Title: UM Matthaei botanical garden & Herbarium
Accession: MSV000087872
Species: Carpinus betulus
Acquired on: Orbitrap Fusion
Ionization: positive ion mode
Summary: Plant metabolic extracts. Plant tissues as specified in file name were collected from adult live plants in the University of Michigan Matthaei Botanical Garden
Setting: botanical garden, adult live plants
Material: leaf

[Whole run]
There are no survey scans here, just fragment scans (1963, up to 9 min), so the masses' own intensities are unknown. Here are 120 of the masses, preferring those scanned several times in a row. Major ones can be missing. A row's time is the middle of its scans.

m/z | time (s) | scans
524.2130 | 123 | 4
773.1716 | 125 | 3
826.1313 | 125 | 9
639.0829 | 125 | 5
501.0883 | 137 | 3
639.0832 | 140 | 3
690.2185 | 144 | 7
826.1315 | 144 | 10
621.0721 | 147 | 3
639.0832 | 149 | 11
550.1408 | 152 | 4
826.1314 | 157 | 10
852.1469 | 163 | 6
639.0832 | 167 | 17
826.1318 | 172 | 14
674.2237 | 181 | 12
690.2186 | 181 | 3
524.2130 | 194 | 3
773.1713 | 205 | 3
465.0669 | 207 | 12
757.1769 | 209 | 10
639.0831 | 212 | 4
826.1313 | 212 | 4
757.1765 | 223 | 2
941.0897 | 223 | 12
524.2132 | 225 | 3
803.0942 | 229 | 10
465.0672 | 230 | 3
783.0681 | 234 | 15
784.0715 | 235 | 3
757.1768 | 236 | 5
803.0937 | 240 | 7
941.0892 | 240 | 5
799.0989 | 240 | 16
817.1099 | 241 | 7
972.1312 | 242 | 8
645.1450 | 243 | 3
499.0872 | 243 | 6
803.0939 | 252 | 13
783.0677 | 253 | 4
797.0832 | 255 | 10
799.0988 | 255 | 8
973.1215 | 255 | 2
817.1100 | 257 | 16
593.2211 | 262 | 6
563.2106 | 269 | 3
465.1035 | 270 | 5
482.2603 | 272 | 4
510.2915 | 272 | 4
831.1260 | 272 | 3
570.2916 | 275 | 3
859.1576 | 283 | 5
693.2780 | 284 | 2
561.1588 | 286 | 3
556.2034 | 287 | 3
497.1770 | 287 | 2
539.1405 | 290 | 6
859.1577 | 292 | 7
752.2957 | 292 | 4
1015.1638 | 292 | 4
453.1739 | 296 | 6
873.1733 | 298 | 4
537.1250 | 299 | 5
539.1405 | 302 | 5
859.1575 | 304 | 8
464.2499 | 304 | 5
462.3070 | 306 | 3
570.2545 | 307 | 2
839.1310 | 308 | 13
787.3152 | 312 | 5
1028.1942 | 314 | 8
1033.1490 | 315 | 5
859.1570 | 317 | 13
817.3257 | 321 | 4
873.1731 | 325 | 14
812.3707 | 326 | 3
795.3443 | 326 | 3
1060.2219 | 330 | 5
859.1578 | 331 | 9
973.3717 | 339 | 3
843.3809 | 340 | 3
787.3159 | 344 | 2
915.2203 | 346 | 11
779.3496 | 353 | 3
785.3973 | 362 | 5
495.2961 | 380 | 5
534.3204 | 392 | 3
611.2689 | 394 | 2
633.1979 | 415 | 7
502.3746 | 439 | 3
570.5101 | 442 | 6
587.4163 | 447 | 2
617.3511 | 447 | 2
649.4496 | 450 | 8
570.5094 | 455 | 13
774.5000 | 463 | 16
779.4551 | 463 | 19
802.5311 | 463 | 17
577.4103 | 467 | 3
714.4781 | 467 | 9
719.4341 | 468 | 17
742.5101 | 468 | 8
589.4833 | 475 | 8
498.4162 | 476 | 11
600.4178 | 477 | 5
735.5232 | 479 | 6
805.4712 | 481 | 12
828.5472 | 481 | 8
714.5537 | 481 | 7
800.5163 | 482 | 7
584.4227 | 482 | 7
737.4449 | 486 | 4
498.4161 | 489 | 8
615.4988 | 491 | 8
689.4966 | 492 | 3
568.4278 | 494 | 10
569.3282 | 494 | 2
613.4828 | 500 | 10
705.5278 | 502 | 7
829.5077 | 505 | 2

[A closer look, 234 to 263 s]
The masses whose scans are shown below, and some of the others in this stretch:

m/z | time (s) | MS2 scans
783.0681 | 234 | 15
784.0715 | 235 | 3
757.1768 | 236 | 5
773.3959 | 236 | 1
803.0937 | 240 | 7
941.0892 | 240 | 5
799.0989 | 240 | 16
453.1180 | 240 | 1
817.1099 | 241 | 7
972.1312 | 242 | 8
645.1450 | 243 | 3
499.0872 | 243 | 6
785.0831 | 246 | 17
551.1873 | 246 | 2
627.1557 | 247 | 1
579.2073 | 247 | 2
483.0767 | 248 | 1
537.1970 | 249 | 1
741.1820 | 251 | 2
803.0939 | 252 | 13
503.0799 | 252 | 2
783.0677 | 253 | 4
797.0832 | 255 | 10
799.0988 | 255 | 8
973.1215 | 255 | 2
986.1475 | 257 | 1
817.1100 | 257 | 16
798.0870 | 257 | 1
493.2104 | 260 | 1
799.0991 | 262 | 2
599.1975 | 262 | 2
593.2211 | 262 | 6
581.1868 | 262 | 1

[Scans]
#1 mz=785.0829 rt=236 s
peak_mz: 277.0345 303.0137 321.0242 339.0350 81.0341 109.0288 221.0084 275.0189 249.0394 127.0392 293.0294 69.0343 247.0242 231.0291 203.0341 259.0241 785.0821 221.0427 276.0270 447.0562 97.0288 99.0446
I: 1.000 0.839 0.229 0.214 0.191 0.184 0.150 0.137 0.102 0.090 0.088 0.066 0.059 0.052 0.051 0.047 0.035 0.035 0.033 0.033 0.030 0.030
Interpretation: Composition C34H25O22+; not identified further.
Peaks:
- 69.0343: C4H5O+
- 81.0341: C5H5O+
- 109.0288: C6H5O2+
- 203.0341: C11H7O4+
- 231.0291: C12H7O5+
- 247.0242: C12H7O6+
- 249.0394: C12H9O6+
- 259.0241: C13H7O6+
- 275.0189: C13H7O7+
- 277.0345: C13H9O7+
- 293.0294: C13H9O8+
- 321.0242: C14H9O9+
- 339.0350: C14H11O10+
- 785.0821: C34H25O22+ (precursor)

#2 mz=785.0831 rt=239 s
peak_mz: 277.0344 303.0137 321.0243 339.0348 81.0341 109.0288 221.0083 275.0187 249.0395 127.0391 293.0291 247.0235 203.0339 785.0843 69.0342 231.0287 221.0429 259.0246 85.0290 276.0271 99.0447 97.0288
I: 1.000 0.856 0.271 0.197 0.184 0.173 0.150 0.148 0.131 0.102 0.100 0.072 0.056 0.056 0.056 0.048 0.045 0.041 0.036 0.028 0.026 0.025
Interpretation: Composition C34H25O22+; not identified further.
Peaks:
- 69.0342: C4H5O+
- 81.0341: C5H5O+
- 109.0288: C6H5O2+
- 203.0339: C11H7O4+
- 231.0287: C12H7O5+
- 247.0235: C12H7O6+
- 249.0395: C12H9O6+
- 259.0246: C13H7O6+
- 275.0187: C13H7O7+
- 277.0344: C13H9O7+
- 293.0291: C13H9O8+
- 321.0243: C14H9O9+
- 339.0348: C14H11O10+
- 785.0843: C34H25O22+ (precursor)

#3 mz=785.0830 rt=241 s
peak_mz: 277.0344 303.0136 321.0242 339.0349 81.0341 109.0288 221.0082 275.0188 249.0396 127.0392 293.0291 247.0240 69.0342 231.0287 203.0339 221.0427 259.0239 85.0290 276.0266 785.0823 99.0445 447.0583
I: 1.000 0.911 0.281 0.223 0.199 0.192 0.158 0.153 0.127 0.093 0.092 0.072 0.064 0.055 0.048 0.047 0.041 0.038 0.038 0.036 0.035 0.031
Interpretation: Composition C34H25O22+; not identified further. Likely class: Tannins.
Peaks:
- 69.0342: C4H5O+
- 81.0341: C5H5O+
- 109.0288: C6H5O2+
- 203.0339: C11H7O4+
- 231.0287: C12H7O5+
- 247.0240: C12H7O6+
- 249.0396: C12H9O6+
- 259.0239: C13H7O6+
- 275.0188: C13H7O7+
- 277.0344: C13H9O7+
- 293.0291: C13H9O8+
- 321.0242: C14H9O9+
- 339.0349: C14H11O10+
- 785.0823: C34H25O22+ (precursor)

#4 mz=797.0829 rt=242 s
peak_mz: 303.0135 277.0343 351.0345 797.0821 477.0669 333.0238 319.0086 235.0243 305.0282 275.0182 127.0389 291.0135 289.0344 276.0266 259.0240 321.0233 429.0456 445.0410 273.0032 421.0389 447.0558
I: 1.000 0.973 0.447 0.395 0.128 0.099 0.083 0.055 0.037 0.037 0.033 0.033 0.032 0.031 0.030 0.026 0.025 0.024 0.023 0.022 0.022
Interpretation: Composition C35H25O22+; not identified further.
Peaks:
- 235.0243: C11H7O6+
- 277.0343: C13H9O7+
- 333.0238: C15H9O9+
- 351.0345: C15H11O10+
- 477.0669: C21H17O13+
- 797.0821: C35H25O22+ (precursor)

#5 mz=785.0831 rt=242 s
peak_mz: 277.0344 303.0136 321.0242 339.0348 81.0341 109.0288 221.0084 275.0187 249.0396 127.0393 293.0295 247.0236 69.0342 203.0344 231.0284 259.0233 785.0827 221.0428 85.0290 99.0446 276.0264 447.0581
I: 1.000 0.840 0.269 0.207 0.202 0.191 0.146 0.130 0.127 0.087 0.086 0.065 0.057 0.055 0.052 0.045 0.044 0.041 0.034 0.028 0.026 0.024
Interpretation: Composition C34H25O22+; not identified further.
Peaks:
- 69.0342: C4H5O+
- 81.0341: C5H5O+
- 109.0288: C6H5O2+
- 203.0344: C11H7O4+
- 231.0284: C12H7O5+
- 247.0236: C12H7O6+
- 249.0396: C12H9O6+
- 259.0233: C13H7O6+
- 275.0187: C13H7O7+
- 277.0344: C13H9O7+
- 293.0295: C13H9O8+
- 321.0242: C14H9O9+
- 339.0348: C14H11O10+
- 785.0827: C34H25O22+ (precursor)

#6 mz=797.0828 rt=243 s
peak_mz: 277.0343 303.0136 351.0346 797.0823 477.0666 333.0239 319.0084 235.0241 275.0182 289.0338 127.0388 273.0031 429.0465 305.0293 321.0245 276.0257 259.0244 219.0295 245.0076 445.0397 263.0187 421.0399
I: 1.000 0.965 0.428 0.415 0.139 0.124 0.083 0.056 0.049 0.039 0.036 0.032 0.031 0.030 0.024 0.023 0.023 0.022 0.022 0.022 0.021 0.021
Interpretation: Composition C35H25O22+; not identified further.
Peaks:
- 235.0241: C11H7O6+
- 275.0182: C13H7O7+
- 277.0343: C13H9O7+
- 333.0239: C15H9O9+
- 351.0346: C15H11O10+
- 477.0666: C21H17O13+
- 797.0823: C35H25O22+ (precursor)

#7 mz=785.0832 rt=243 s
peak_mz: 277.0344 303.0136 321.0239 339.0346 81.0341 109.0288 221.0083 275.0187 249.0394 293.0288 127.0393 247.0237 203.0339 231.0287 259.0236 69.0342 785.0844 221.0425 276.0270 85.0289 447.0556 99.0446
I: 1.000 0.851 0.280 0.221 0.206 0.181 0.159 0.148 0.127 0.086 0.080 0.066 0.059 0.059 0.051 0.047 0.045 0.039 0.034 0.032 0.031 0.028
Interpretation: Composition C34H25O22+; not identified further.
Peaks:
- 69.0342: C4H5O+
- 81.0341: C5H5O+
- 109.0288: C6H5O2+
- 203.0339: C11H7O4+
- 231.0287: C12H7O5+
- 247.0237: C12H7O6+
- 249.0394: C12H9O6+
- 259.0236: C13H7O6+
- 275.0187: C13H7O7+
- 277.0344: C13H9O7+
- 293.0288: C13H9O8+
- 321.0239: C14H9O9+
- 339.0346: C14H11O10+
- 785.0844: C34H25O22+ (precursor)

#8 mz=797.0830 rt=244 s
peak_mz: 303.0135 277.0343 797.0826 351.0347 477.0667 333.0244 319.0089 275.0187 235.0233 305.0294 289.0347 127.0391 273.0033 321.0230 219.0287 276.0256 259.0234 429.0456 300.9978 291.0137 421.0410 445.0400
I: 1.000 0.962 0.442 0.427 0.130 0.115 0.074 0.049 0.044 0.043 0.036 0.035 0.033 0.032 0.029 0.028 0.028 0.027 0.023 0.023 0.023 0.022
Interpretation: Composition C35H25O22+; not identified further.
Peaks:
- 235.0233: C11H7O6+
- 275.0187: C13H7O7+
- 277.0343: C13H9O7+
- 305.0294: C14H9O8+
- 333.0244: C15H9O9+
- 351.0347: C15H11O10+
- 477.0667: C21H17O13+
- 797.0826: C35H25O22+ (precursor)

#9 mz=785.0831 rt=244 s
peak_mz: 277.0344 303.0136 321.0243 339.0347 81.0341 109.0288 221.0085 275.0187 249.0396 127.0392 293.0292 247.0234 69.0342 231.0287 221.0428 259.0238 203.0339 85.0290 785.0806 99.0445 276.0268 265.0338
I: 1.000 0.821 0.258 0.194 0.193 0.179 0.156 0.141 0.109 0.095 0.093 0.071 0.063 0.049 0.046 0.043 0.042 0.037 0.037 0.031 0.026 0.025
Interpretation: Composition C34H25O22+; not identified further.
Peaks:
- 69.0342: C4H5O+
- 81.0341: C5H5O+
- 109.0288: C6H5O2+
- 203.0339: C11H7O4+
- 231.0287: C12H7O5+
- 247.0234: C12H7O6+
- 249.0396: C12H9O6+
- 259.0238: C13H7O6+
- 275.0187: C13H7O7+
- 277.0344: C13H9O7+
- 293.0292: C13H9O8+
- 321.0243: C14H9O9+
- 339.0347: C14H11O10+
- 785.0806: C34H25O22+ (precursor)

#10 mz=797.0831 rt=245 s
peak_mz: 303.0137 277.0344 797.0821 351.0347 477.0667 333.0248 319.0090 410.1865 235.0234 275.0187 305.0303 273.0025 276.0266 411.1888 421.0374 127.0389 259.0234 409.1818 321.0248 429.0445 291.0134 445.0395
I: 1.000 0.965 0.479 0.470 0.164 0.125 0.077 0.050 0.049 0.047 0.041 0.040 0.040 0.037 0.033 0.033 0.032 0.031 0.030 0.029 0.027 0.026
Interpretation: Composition C35H25O22+; not identified further.
Peaks:
- 235.0234: C11H7O6+
- 275.0187: C13H7O7+
- 277.0344: C13H9O7+
- 305.0303: C14H9O8+
- 333.0248: C15H9O9+
- 351.0347: C15H11O10+
- 477.0667: C21H17O13+
- 797.0821: C35H25O22+ (precursor)

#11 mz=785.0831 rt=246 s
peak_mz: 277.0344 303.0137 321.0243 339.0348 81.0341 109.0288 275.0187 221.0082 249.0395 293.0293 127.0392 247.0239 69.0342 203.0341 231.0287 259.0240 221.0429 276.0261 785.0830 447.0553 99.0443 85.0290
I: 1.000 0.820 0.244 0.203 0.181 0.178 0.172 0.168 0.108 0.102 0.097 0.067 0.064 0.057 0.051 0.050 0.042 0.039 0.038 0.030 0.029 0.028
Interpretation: Composition C34H25O22+; not identified further.
Peaks:
- 69.0342: C4H5O+
- 81.0341: C5H5O+
- 109.0288: C6H5O2+
- 203.0341: C11H7O4+
- 231.0287: C12H7O5+
- 247.0239: C12H7O6+
- 249.0395: C12H9O6+
- 259.0240: C13H7O6+
- 275.0187: C13H7O7+
- 277.0344: C13H9O7+
- 293.0293: C13H9O8+
- 321.0243: C14H9O9+
- 339.0348: C14H11O10+
- 785.0830: C34H25O22+ (precursor)

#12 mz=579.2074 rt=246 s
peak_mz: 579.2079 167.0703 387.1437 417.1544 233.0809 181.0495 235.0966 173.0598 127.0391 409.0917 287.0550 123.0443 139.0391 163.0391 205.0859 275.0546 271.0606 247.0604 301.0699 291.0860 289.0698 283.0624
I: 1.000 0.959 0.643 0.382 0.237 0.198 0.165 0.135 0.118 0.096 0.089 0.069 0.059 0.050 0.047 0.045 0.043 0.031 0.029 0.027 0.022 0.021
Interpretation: Composition C28H35O13+; not identified further.
Candidates for C28H36O14 [M+H-H2O]+, with the chance of each:
- COc1cc(C2OCC3(OC4OC(CO)C(O)C(O)C4O)C(c4cc(OC)c(O)c(OC)c4)OCC23)cc(OC)c1O, p=0.15
- not listed, p=0.85
Peaks:
- 123.0443: C7H7O2+
- 139.0391: C7H7O3+
- 163.0391: C9H7O3+
- 167.0703: C9H11O3+
- 173.0598: C11H9O2+
- 181.0495: C9H9O4+
- 205.0859: C12H13O3+
- 233.0809: C13H13O4+
- 235.0966: C13H15O4+
- 271.0606: C15H11O5+
- 275.0546: C14H11O6+
- 287.0550: C15H11O6+
- 387.1437: C21H23O7+
- 417.1544: C22H25O8+
- 579.2079: C28H35O13+ (precursor)

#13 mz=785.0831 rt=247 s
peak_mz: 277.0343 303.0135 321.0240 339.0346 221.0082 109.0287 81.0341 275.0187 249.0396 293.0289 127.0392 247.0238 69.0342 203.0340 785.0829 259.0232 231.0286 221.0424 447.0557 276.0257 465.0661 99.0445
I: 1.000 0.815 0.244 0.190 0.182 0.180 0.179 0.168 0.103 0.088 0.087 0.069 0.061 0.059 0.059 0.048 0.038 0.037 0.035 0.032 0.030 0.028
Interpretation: Composition C34H25O22+; not identified further.
Peaks:
- 69.0342: C4H5O+
- 81.0341: C5H5O+
- 109.0287: C6H5O2+
- 203.0340: C11H7O4+
- 247.0238: C12H7O6+
- 249.0396: C12H9O6+
- 259.0232: C13H7O6+
- 275.0187: C13H7O7+
- 277.0343: C13H9O7+
- 293.0289: C13H9O8+
- 321.0240: C14H9O9+
- 339.0346: C14H11O10+
- 785.0829: C34H25O22+ (precursor)

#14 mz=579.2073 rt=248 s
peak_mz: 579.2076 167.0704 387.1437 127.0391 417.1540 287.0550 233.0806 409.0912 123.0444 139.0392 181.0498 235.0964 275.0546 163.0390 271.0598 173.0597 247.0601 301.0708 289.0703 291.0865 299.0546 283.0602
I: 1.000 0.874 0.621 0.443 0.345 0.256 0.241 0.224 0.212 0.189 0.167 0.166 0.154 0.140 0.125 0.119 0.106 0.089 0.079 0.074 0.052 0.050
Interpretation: Composition C28H35O13+; not identified further.
Peaks:
- 123.0444: C7H7O2+
- 139.0392: C7H7O3+
- 163.0390: C9H7O3+
- 167.0704: C9H11O3+
- 173.0597: C11H9O2+
- 181.0498: C9H9O4+
- 233.0806: C13H13O4+
- 235.0964: C13H15O4+
- 247.0601: C13H11O5+
- 271.0598: C15H11O5+
- 275.0546: C14H11O6+
- 283.0602: C16H11O5+
- 287.0550: C15H11O6+
- 289.0703: C15H13O6+
- 291.0865: C15H15O6+
- 299.0546: C16H11O6+
- 301.0708: C16H13O6+
- 387.1437: C21H23O7+
- 417.1540: C22H25O8+
- 579.2076: C28H35O13+ (precursor)

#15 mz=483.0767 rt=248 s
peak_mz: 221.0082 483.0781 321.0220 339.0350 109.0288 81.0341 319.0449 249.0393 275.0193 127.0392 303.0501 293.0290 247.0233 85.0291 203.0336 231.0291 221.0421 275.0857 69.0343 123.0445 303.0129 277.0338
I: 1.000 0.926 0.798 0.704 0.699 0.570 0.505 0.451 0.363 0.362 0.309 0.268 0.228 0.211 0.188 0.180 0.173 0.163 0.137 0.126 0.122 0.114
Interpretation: Composition C20H19O14+; not identified further.
Peaks:
- 69.0343: C4H5O+
- 81.0341: C5H5O+
- 85.0291: C4H5O2+
- 109.0288: C6H5O2+
- 123.0445: C7H7O2+
- 203.0336: C11H7O4+
- 231.0291: C12H7O5+
- 247.0233: C12H7O6+
- 249.0393: C12H9O6+
- 275.0193: C13H7O7+
- 277.0338: C13H9O7+
- 293.0290: C13H9O8+
- 303.0501: C15H11O7+
- 319.0449: C15H11O8+
- 339.0350: C14H11O10+
- 483.0781: C20H19O14+ (precursor)

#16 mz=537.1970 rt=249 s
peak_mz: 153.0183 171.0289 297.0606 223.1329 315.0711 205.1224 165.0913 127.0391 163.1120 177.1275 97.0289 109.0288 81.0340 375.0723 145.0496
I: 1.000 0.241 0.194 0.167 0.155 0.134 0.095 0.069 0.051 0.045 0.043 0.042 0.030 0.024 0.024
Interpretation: Composition C26H33O12+; not identified further.
Candidates for C26H34O13 [M+H-H2O]+, with the chance of each:
- CC(C=CC1(O)C2(C)COC1(C)CC(=O)C2)OC1OC(COC(=O)c2cc(O)c(O)c(O)c2)C(O)C(O)C1O, p=0.13
- not listed, p=0.87
Peaks:
- 97.0289: C5H5O2+
- 109.0288: C6H5O2+
- 153.0183: C7H5O4+
- 163.1120: C11H15O+
- 165.0913: C10H13O2+
- 171.0289: C7H7O5+
- 177.1275: C12H17O+
- 205.1224: C13H17O2+
- 223.1329: C13H19O3+
- 297.0606: C13H13O8+
- 315.0711: C13H15O9+

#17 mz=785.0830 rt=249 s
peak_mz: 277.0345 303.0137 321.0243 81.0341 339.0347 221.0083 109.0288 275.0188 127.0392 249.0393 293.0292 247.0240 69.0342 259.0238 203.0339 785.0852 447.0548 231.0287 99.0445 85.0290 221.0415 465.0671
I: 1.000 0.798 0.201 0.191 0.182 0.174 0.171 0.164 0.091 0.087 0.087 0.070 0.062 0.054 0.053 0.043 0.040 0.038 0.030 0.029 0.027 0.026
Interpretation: Composition C34H25O22+; not identified further. Likely class: Tannins.
Peaks:
- 69.0342: C4H5O+
- 81.0341: C5H5O+
- 109.0288: C6H5O2+
- 203.0339: C11H7O4+
- 247.0240: C12H7O6+
- 249.0393: C12H9O6+
- 259.0238: C13H7O6+
- 275.0188: C13H7O7+
- 277.0345: C13H9O7+
- 293.0292: C13H9O8+
- 321.0243: C14H9O9+
- 339.0347: C14H11O10+
- 447.0548: C20H15O12+
- 785.0852: C34H25O22+ (precursor)

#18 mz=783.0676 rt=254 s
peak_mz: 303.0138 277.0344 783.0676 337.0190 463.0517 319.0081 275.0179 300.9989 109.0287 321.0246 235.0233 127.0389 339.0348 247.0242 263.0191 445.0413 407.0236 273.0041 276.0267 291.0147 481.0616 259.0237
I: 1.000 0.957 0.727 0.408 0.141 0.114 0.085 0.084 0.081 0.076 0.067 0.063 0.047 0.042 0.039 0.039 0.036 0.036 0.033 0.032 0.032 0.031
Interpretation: Likely formula C34H22O22 ([M+H]+, ion C34H23O22+).
Peaks:
- 109.0287: C6H5O2+
- 235.0233: C11H7O6+
- 247.0242: C12H7O6+
- 275.0179: C13H7O7+
- 277.0344: C13H9O7+
- 321.0246: C14H9O9+
- 337.0190: C14H9O10+
- 339.0348: C14H11O10+
- 463.0517: C20H15O13+
- 783.0676: C34H23O22+ (precursor)

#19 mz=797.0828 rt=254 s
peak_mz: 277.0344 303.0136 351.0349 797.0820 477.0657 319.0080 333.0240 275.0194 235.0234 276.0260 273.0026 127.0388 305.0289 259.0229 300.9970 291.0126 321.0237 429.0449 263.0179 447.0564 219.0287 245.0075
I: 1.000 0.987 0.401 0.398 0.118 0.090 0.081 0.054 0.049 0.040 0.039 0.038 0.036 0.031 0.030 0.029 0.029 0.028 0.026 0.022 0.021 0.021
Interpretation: Composition C35H25O22+; not identified further.
Peaks:
- 235.0234: C11H7O6+
- 275.0194: C13H7O7+
- 277.0344: C13H9O7+
- 333.0240: C15H9O9+
- 351.0349: C15H11O10+
- 477.0657: C21H17O13+
- 797.0820: C35H25O22+ (precursor)

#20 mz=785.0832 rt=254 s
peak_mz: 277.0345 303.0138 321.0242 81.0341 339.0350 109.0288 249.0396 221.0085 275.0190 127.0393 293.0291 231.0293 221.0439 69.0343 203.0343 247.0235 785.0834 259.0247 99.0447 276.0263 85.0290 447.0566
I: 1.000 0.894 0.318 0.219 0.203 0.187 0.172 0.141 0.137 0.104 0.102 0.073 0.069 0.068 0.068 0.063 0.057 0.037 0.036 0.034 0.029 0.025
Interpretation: Composition C34H25O22+; not identified further. Likely class: Tannins.
Peaks:
- 69.0343: C4H5O+
- 81.0341: C5H5O+
- 109.0288: C6H5O2+
- 203.0343: C11H7O4+
- 221.0439: C11H9O5+
- 231.0293: C12H7O5+
- 247.0235: C12H7O6+
- 249.0396: C12H9O6+
- 275.0190: C13H7O7+
- 277.0345: C13H9O7+
- 293.0291: C13H9O8+
- 321.0242: C14H9O9+
- 339.0350: C14H11O10+
- 785.0834: C34H25O22+ (precursor)

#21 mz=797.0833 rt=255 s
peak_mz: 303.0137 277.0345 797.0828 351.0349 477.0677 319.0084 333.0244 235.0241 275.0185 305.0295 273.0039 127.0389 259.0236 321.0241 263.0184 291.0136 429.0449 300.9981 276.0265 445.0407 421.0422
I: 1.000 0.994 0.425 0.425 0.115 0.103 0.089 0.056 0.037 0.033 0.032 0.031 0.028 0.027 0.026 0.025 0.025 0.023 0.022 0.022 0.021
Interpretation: Composition C35H25O22+; not identified further.
Peaks:
- 235.0241: C11H7O6+
- 277.0345: C13H9O7+
- 333.0244: C15H9O9+
- 351.0349: C15H11O10+
- 477.0677: C21H17O13+
- 797.0828: C35H25O22+ (precursor)

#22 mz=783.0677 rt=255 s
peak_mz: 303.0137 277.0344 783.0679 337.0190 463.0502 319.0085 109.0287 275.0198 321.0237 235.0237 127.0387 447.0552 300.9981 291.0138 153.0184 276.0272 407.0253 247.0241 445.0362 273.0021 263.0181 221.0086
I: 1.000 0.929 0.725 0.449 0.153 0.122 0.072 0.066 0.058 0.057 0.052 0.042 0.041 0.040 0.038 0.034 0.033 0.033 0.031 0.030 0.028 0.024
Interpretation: Likely formula C34H22O22 ([M+H]+, ion C34H23O22+). Likely class: Tannins.
Peaks:
- 109.0287: C6H5O2+
- 235.0237: C11H7O6+
- 275.0198: C13H7O7+
- 277.0344: C13H9O7+
- 321.0237: C14H9O9+
- 337.0190: C14H9O10+
- 447.0552: C20H15O12+
- 463.0502: C20H15O13+
- 783.0679: C34H23O22+ (precursor)

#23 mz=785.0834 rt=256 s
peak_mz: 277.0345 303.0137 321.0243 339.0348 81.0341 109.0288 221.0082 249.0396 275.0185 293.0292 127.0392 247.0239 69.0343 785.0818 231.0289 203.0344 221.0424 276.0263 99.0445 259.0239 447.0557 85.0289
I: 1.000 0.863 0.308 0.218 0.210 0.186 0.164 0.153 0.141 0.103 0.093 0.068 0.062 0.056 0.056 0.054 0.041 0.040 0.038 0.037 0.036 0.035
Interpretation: Composition C34H25O22+; not identified further.
Peaks:
- 69.0343: C4H5O+
- 81.0341: C5H5O+
- 109.0288: C6H5O2+
- 203.0344: C11H7O4+
- 231.0289: C12H7O5+
- 247.0239: C12H7O6+
- 249.0396: C12H9O6+
- 275.0185: C13H7O7+
- 277.0345: C13H9O7+
- 293.0292: C13H9O8+
- 321.0243: C14H9O9+
- 339.0348: C14H11O10+
- 785.0818: C34H25O22+ (precursor)

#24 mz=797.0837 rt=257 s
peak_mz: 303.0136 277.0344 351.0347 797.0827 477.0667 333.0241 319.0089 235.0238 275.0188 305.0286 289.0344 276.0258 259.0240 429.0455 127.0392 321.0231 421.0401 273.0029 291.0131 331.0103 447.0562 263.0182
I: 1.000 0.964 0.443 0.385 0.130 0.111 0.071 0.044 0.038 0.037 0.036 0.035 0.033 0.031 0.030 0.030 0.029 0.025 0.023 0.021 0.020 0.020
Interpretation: Composition C35H25O22+; not identified further.
Peaks:
- 235.0238: C11H7O6+
- 277.0344: C13H9O7+
- 333.0241: C15H9O9+
- 351.0347: C15H11O10+
- 477.0667: C21H17O13+
- 797.0827: C35H25O22+ (precursor)

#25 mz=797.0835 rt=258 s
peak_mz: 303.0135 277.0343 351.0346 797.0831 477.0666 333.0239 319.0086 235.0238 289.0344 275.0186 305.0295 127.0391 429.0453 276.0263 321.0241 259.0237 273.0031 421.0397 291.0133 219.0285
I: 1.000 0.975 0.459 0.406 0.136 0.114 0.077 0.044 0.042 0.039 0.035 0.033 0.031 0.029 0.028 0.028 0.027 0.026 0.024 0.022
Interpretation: Composition C35H25O22+; not identified further.
Peaks:
- 235.0238: C11H7O6+
- 277.0343: C13H9O7+
- 289.0344: C14H9O7+
- 333.0239: C15H9O9+
- 351.0346: C15H11O10+
- 477.0666: C21H17O13+
- 797.0831: C35H25O22+ (precursor)

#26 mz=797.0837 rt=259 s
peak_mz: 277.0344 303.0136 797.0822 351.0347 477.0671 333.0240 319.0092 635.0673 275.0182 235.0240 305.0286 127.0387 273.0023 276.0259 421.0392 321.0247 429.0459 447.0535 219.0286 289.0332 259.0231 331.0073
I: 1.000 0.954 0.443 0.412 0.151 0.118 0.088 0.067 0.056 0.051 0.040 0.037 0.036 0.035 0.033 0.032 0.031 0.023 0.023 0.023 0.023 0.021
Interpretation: Composition C35H25O22+; not identified further.
Peaks:
- 235.0240: C11H7O6+
- 275.0182: C13H7O7+
- 277.0344: C13H9O7+
- 305.0286: C14H9O8+
- 333.0240: C15H9O9+
- 351.0347: C15H11O10+
- 477.0671: C21H17O13+
- 635.0673: C30H19O16+
- 797.0822: C35H25O22+ (precursor)

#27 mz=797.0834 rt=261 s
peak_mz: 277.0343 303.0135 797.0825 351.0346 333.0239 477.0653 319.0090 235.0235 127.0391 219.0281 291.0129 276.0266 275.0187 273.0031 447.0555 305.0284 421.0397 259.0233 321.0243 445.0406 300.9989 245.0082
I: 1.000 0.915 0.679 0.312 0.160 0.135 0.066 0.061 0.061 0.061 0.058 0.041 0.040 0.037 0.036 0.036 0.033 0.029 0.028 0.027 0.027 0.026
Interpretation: Composition C35H25O22+; not identified further. Likely class: Tannins.
Peaks:
- 219.0281: C11H7O5+
- 235.0235: C11H7O6+
- 275.0187: C13H7O7+
- 277.0343: C13H9O7+
- 291.0129: C13H7O8+
- 333.0239: C15H9O9+
- 351.0346: C15H11O10+
- 477.0653: C21H17O13+
- 797.0825: C35H25O22+ (precursor)

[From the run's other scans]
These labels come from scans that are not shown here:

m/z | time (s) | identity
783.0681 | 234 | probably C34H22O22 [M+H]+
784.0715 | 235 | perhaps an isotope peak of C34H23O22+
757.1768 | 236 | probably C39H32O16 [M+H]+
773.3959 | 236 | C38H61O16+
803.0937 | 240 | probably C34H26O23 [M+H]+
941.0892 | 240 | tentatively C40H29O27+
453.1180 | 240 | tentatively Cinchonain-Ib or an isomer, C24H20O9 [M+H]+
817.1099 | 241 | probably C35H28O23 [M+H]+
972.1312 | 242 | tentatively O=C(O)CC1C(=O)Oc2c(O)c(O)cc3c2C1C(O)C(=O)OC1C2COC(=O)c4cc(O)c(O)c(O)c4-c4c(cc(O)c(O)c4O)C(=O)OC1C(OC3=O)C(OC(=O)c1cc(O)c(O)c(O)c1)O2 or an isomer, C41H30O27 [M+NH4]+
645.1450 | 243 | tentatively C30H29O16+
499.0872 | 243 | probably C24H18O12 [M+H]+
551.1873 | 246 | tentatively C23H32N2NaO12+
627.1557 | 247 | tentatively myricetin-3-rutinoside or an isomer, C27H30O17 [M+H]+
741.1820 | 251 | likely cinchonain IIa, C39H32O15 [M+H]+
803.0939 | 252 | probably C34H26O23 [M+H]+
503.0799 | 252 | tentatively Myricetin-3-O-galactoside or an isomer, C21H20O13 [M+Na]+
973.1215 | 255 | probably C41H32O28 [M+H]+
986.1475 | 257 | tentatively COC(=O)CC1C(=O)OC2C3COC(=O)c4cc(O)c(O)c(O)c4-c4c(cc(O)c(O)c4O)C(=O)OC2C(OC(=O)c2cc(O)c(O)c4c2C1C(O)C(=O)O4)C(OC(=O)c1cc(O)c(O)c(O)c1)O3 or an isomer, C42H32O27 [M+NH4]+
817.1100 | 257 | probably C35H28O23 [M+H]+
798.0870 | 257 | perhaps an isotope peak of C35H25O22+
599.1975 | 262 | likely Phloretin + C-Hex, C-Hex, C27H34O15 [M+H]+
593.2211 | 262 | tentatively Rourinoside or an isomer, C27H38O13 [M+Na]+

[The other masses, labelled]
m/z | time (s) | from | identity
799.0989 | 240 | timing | probably [M+H-H2O]+ of the molecule that gives 817.1099 (C35H28O23)
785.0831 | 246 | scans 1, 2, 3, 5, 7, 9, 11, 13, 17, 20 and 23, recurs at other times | C34H25O22+ (perhaps background, or a peak's tail)
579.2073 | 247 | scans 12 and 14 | C28H35O13+
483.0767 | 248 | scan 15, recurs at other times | C20H19O14+ (perhaps background, or a peak's tail)
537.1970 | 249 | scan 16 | C26H33O12+
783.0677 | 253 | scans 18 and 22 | probably C34H22O22 [M+H]+
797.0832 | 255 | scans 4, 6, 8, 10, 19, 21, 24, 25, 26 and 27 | C35H25O22+
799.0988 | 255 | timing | probably [M+H-H2O]+ of the molecule that gives 817.1100 (C35H28O23)
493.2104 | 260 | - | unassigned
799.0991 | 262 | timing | probably [M+H-H2O]+ of the molecule that gives 817.1100 (C35H28O23)
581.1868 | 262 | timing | probably [M+H-H2O]+ of the molecule that gives 599.1975 (likely Phloretin + C-Hex, C-Hex)

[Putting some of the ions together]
- At 241 s, 2 masses probably come from one molecule, C35H28O23: 817.1099 [M+H]+ and 799.0989 [M+H-H2O]+.
- At 257 s, 3 masses probably come from one molecule, C35H28O23: 817.1100 [M+H]+, 799.0988 [M+H-H2O]+ and 799.0991 [M+H-H2O]+.
- At 262 s, 2 masses probably come from one molecule, likely Phloretin + C-Hex, C-Hex (C27H34O15): 599.1975 [M+H]+ and 581.1868 [M+H-H2O]+.